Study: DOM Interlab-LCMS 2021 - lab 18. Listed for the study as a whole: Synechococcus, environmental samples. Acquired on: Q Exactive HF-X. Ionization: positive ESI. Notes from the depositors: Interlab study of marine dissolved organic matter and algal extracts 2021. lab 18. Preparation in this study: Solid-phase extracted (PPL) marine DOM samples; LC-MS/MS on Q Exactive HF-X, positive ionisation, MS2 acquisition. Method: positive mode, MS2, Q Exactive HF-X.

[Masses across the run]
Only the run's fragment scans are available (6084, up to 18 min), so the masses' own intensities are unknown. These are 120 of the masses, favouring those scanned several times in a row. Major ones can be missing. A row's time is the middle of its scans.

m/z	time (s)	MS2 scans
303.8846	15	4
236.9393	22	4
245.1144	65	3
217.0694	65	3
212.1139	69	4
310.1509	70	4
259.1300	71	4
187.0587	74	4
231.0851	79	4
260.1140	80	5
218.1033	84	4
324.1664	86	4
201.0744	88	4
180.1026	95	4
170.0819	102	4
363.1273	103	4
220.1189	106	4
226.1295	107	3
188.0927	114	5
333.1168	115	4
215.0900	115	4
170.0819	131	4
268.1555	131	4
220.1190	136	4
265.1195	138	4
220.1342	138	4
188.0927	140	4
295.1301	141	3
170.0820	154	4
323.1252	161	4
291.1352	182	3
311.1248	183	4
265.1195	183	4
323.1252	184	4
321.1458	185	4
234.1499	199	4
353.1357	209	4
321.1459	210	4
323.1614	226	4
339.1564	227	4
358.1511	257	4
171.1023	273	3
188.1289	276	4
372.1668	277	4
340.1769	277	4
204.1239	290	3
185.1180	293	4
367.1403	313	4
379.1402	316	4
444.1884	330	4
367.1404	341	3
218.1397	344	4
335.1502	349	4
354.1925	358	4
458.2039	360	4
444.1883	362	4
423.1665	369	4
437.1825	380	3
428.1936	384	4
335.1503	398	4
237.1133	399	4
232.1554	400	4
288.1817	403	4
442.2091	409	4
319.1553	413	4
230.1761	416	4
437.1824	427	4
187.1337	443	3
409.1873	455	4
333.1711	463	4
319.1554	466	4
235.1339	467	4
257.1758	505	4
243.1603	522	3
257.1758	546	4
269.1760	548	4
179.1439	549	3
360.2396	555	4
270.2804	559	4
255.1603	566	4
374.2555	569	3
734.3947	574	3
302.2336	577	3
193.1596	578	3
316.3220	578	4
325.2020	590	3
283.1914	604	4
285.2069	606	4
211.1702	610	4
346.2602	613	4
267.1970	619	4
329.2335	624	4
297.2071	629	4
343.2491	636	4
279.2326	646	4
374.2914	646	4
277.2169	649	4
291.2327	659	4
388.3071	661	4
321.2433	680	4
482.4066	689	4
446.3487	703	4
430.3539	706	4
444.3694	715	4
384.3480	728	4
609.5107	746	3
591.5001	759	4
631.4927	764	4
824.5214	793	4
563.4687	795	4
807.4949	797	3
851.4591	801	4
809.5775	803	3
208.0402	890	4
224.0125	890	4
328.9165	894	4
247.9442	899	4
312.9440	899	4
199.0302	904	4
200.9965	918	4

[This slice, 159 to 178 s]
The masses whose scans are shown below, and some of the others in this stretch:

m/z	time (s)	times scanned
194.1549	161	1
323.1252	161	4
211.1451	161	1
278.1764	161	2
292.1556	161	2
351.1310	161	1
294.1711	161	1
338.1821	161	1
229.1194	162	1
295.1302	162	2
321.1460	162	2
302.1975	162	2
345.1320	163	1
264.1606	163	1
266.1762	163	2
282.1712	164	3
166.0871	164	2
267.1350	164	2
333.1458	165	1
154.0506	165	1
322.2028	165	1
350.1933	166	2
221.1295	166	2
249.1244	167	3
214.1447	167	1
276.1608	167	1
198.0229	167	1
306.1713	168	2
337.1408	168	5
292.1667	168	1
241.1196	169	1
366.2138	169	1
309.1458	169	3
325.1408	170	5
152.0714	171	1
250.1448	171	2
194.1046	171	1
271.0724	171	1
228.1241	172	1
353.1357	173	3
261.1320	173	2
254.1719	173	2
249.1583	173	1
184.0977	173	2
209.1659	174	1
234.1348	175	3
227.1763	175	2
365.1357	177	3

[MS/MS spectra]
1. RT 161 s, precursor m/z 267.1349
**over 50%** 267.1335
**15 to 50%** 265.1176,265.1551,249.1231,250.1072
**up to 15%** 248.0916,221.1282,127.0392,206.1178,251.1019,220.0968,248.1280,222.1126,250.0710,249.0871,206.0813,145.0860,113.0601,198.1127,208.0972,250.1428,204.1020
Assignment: Best ion formula, uncertain: C13H19N2O4+. Confidence 0.83.
Peak formulas, by exact mass: 267.1335 C13H19N2O4+ precursor; 250.1072 C13H16NO4+; 249.1231 C13H17N2O3+; 222.1126 C12H16NO3+; 221.1282 C12H17N2O2+; 220.0968 C12H14NO3+; 208.0972 C11H14NO3+; 206.1178 C12H16NO2+; 206.0813 C11H12NO3+; 204.1020 C12H14NO2+; 198.1127 C10H16NO3+; 145.0860 C7H13O3+; 127.0392 C6H7O3+; 113.0601 C6H9O2+

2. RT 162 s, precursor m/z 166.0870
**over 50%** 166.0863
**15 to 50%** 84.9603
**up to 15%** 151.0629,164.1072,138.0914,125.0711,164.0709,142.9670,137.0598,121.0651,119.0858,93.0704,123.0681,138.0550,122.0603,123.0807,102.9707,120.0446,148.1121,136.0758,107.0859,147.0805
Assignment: Composition C9H12NO2+; not identified further.

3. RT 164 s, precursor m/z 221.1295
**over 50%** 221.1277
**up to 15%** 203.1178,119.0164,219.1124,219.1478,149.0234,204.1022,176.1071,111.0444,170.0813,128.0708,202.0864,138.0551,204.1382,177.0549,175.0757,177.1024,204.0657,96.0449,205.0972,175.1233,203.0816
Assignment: Losses from the precursor: NH3 to 204.1022, H2O to 203.1178, CH3NO to 176.1071, CH2O2 to 175.1233. Fragments with one fitting formula: 96.0449 C5H6NO+.

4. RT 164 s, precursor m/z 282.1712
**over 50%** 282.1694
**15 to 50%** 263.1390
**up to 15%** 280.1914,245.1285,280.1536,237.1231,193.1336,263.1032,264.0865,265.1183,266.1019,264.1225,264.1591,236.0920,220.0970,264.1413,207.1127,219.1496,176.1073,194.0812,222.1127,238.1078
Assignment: Ion C15H24NO4+, likely [M+H]+ of C15H23NO4; structure open.

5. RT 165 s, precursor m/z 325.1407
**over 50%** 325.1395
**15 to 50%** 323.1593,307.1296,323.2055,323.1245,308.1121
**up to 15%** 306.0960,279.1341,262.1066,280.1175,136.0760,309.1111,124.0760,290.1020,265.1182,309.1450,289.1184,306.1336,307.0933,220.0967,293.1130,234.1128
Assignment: Composition C15H21N2O6+; not identified further.

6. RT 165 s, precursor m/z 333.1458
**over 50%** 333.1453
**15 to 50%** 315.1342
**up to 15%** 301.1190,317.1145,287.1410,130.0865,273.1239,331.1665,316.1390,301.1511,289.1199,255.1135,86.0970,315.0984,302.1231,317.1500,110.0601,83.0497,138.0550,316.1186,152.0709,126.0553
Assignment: Best ion formula, uncertain: C17H21N2O5+. Confidence 0.89.
Peak formulas, by exact mass: 333.1453 C17H21N2O5+ precursor; 317.1145 C16H17N2O5+; 316.1186 C17H18NO5+; 315.1342 C17H19N2O4+; 301.1190 C16H17N2O4+; 289.1199 C15H17N2O4+; 287.1410 C16H19N2O3+; 273.1239 C15H17N2O3+; 255.1135 C15H15N2O2+; 152.0709 C8H10NO2+; 138.0550 C7H8NO2+; 130.0865 C6H12NO2+; 126.0553 C6H8NO2+; 110.0601 C6H8NO+; 86.0970 C5H12N+; 83.0497 C5H7O+

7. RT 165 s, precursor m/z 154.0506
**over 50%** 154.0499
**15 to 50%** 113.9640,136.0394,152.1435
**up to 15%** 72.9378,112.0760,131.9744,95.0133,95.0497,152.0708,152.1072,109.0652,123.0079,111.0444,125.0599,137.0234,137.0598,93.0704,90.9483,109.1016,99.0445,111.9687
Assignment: Ion C7H8NO3+, likely [M+H]+ of C7H7NO3; structure open.

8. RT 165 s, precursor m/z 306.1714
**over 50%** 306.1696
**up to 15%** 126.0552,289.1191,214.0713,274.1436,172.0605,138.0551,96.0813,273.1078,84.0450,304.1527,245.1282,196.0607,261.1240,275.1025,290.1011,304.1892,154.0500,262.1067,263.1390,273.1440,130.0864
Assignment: Best ion formula, uncertain: C17H24NO4+.

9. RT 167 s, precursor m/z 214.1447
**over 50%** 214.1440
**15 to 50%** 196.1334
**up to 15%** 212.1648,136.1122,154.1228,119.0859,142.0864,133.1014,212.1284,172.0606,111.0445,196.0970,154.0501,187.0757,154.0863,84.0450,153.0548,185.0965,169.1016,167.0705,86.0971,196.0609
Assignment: Composition C11H20NO3+; not identified further. Confidence 0.98.
Peak formulas, by exact mass: 214.1440 C11H20NO3+ precursor; 196.1334 C11H18NO2+; 154.1228 C9H16NO+; 154.0863 C8H12NO2+; 142.0864 C7H12NO2+; 136.1122 C9H14N+; 133.1014 C10H13+; 119.0859 C9H11+; 111.0445 C6H7O2+; 86.0971 C5H12N+; 84.0450 C4H6NO+

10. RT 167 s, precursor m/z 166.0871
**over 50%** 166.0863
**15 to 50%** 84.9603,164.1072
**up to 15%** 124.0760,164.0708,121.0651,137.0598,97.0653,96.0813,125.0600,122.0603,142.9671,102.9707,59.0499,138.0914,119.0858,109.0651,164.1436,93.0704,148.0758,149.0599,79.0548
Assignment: Composition C9H12NO2+; not identified further. Confidence 0.98.
Peak formulas, by exact mass: 166.0863 C9H12NO2+ precursor; 149.0599 C9H9O2+; 148.0758 C9H10NO+; 138.0914 C8H12NO+; 137.0598 C8H9O2+; 125.0600 C7H9O2+; 124.0760 C7H10NO+; 122.0603 C7H8NO+; 121.0651 C8H9O+; 109.0651 C7H9O+; 97.0653 C6H9O+; 96.0813 C6H10N+; 93.0704 C7H9+; 79.0548 C6H7+; 59.0499 C3H7O+
Possible structures for C9H11NO2 [M+H]+ (probability): Norsalsolinol, Oc1cc2c(cc1O)CNCC2, p=0.16; 4a,5,8,8a-tetrahydro-4H-isoquinoline-1,3-dione, O=C1CC2CC=CCC2C(=O)N1, p=0.06; not listed, p=0.78

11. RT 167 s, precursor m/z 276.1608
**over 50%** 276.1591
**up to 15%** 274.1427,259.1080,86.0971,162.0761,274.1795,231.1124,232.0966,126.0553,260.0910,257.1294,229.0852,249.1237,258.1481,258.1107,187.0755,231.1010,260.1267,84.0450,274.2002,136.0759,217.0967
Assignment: Fragments with one fitting formula: 86.0971 C5H12N+, 84.0450 C4H6NO+. Possible markers: 86.0971 (leucine or isoleucine immonium), 84.0450 (glutamate or glutamine fragment).

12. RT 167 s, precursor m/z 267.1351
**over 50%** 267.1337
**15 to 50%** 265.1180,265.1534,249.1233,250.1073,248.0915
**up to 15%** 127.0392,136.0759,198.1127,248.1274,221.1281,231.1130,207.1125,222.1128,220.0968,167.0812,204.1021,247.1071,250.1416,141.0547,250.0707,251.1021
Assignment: Best ion formula, uncertain: C13H19N2O4+. Confidence 0.83.
Peak formulas, by exact mass: 267.1337 C13H19N2O4+ precursor; 251.1021 C12H15N2O4+; 250.1073 C13H16NO4+; 249.1233 C13H17N2O3+; 231.1130 C13H15N2O2+; 222.1128 C12H16NO3+; 221.1281 C12H17N2O2+; 220.0968 C12H14NO3+; 207.1125 C11H15N2O2+; 204.1021 C12H14NO2+; 198.1127 C10H16NO3+; 167.0812 C8H11N2O2+; 141.0547 C7H9O3+; 136.0759 C8H10NO+; 127.0392 C6H7O3+

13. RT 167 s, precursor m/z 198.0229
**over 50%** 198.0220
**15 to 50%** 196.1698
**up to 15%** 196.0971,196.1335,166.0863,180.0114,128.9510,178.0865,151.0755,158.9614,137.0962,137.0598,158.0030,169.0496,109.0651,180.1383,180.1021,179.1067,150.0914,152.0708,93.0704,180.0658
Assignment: Losses from the precursor: H2O to 180.0114.

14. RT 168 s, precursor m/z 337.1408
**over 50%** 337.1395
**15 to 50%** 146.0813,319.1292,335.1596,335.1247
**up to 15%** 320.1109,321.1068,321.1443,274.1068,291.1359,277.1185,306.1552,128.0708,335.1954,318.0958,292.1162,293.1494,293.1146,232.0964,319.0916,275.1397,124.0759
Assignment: Composition C16H21N2O6+; not identified further. Confidence 0.91.
Peak formulas, by exact mass: 337.1395 C16H21N2O6+ precursor; 319.1292 C16H19N2O5+; 293.1494 C15H21N2O4+; 293.1146 C14H17N2O5+; 291.1359 C15H19N2O4+; 277.1185 C14H17N2O4+; 275.1397 C15H19N2O3+; 232.0964 C13H14NO3+; 146.0813 C6H12NO3+; 128.0708 C6H10NO2+; 124.0759 C7H10NO+

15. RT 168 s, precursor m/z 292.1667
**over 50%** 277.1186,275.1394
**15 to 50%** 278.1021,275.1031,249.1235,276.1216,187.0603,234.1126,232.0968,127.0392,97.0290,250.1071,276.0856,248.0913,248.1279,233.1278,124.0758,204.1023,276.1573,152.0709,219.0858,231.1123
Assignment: Ion C15H22N3O3+, likely [M+H]+ of C15H21N3O3; structure open. Confidence 0.79.
Peak formulas, by exact mass: 275.1394 C15H19N2O3+; 249.1235 C13H17N2O3+; 248.1279 C14H18NO3+; 234.1126 C13H16NO3+; 232.0968 C13H14NO3+; 204.1023 C12H14NO2+; 152.0709 C8H10NO2+; 127.0392 C6H7O3+; 124.0758 C7H10NO+; 97.0290 C5H5O2+

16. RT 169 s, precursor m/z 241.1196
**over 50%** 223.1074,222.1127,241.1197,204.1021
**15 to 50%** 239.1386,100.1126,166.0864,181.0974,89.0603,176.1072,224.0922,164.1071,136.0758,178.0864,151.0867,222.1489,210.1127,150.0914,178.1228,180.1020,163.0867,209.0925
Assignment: Best ion formula, uncertain: C11H17N2O4+. Confidence 0.78.
Peak formulas, by exact mass: 241.1197 C11H17N2O4+ precursor; 224.0922 C11H14NO4+; 223.1074 C11H15N2O3+; 209.0925 C10H13N2O3+; 181.0974 C9H13N2O2+; 180.1020 C10H14NO2+; 178.0864 C10H12NO2+; 166.0864 C9H12NO2+; 164.1071 C10H14NO+; 163.0867 C9H11N2O+; 151.0867 C8H11N2O+; 150.0914 C9H12NO+; 136.0758 C8H10NO+; 100.1126 C6H14N+; 89.0603 C4H9O2+

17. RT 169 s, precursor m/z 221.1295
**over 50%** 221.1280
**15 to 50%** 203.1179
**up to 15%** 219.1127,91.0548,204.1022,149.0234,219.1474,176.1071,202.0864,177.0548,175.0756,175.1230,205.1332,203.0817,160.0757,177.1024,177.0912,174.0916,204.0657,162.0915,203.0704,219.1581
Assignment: Composition C12H17N2O2+; not identified further. Confidence 0.97.
Peak formulas, by exact mass: 221.1280 C12H17N2O2+ precursor; 204.1022 C12H14NO2+; 203.1179 C12H15N2O+; 177.1024 C10H13N2O+; 177.0912 C11H13O2+; 176.1071 C11H14NO+; 175.1230 C11H15N2+; 175.0756 C11H11O2+; 174.0916 C11H12NO+; 162.0915 C10H12NO+; 160.0757 C10H10NO+; 91.0548 C7H7+

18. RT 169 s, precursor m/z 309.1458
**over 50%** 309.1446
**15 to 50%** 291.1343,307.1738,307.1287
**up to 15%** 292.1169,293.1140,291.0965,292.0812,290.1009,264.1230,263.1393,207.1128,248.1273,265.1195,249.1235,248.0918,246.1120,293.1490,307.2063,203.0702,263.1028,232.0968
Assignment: Composition C15H21N2O5+; not identified further. Confidence 0.92.
Peak formulas, by exact mass: 309.1446 C15H21N2O5+ precursor; 293.1140 C14H17N2O5+; 291.1343 C15H19N2O4+; 265.1195 C13H17N2O4+; 264.1230 C14H18NO4+; 263.1393 C14H19N2O3+; 263.1028 C13H15N2O4+; 249.1235 C13H17N2O3+; 248.0918 C13H14NO4+; 246.1120 C14H16NO3+; 232.0968 C13H14NO3+; 207.1128 C11H15N2O2+; 203.0702 C12H11O3+

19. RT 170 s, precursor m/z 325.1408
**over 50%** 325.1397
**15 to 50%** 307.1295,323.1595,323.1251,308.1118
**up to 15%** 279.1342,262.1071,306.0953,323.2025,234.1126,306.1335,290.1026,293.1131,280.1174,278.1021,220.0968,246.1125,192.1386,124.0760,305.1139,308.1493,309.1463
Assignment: Composition C15H21N2O6+; not identified further. Confidence 0.96.
Peak formulas, by exact mass: 325.1397 C15H21N2O6+ precursor; 307.1295 C15H19N2O5+; 293.1131 C14H17N2O5+; 290.1026 C15H16NO5+; 280.1174 C14H18NO5+; 279.1342 C14H19N2O4+; 278.1021 C14H16NO5+; 262.1071 C14H16NO4+; 246.1125 C14H16NO3+; 234.1126 C13H16NO3+; 220.0968 C12H14NO3+; 192.1386 C12H18NO+; 124.0760 C7H10NO+

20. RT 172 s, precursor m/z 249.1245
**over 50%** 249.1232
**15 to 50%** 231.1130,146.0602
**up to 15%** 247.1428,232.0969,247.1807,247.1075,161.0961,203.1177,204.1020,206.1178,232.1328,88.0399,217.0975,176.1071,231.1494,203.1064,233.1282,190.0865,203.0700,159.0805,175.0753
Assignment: Composition C13H17N2O3+; not identified further. Confidence 0.94.
Peak formulas, by exact mass: 249.1232 C13H17N2O3+ precursor; 232.0969 C13H14NO3+; 231.1130 C13H15N2O2+; 217.0975 C12H13N2O2+; 206.1178 C12H16NO2+; 204.1020 C12H14NO2+; 203.1177 C12H15N2O+; 203.0700 C12H11O3+; 190.0865 C11H12NO2+; 176.1071 C11H14NO+; 175.0753 C11H11O2+; 161.0961 C11H13O+; 159.0805 C11H11O+; 146.0602 C9H8NO+; 88.0399 C3H6NO2+

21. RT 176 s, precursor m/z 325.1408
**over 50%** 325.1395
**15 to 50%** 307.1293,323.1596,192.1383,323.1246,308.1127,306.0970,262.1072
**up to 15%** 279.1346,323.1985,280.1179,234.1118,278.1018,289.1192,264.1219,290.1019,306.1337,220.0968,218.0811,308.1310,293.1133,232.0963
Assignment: Composition C15H21N2O6+; not identified further. Confidence 0.98.
Peak formulas, by exact mass: 325.1395 C15H21N2O6+ precursor; 308.1127 C15H18NO6+; 307.1293 C15H19N2O5+; 293.1133 C14H17N2O5+; 290.1019 C15H16NO5+; 289.1192 C15H17N2O4+; 280.1179 C14H18NO5+; 279.1346 C14H19N2O4+; 278.1018 C14H16NO5+; 262.1072 C14H16NO4+; 220.0968 C12H14NO3+; 218.0811 C12H12NO3+; 192.1383 C12H18NO+

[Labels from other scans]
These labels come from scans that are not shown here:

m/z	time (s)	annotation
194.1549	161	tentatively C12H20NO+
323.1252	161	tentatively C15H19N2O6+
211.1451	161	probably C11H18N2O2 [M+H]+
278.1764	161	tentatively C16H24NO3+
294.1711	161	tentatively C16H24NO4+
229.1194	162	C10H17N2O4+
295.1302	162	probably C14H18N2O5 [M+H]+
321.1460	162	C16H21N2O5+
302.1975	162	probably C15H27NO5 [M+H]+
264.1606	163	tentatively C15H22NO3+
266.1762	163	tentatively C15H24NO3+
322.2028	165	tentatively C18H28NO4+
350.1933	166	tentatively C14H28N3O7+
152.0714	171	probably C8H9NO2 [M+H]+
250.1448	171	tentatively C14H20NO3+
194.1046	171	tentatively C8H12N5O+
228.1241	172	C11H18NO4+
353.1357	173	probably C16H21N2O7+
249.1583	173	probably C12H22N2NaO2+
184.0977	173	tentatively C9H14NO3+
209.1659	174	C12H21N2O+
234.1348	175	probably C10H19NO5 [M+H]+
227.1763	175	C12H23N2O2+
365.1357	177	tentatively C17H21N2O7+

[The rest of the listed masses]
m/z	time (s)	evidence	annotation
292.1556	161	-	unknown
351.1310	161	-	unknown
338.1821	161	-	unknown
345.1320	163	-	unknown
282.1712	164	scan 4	probably C15H23NO4 [M+H]+
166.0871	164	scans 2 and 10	probably C9H12NO2+
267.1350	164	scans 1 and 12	tentatively C13H19N2O4+
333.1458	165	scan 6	tentatively C17H21N2O5+
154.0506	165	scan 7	probably C7H7NO3 [M+H]+
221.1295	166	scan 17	C12H17N2O2+
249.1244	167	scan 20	C13H17N2O3+
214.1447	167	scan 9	C11H20NO3+
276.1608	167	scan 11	unknown
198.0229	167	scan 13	unknown
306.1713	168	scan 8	tentatively C17H24NO4+
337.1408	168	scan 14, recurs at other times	C16H21N2O6+ (perhaps background, or a peak's tail)
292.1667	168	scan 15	probably C15H21N3O3 [M+H]+
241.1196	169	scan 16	tentatively C11H17N2O4+
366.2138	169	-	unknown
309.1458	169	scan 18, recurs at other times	C15H21N2O5+ (perhaps background, or a peak's tail)
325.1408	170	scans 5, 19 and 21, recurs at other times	probably C15H21N2O6+ (perhaps background, or a peak's tail)
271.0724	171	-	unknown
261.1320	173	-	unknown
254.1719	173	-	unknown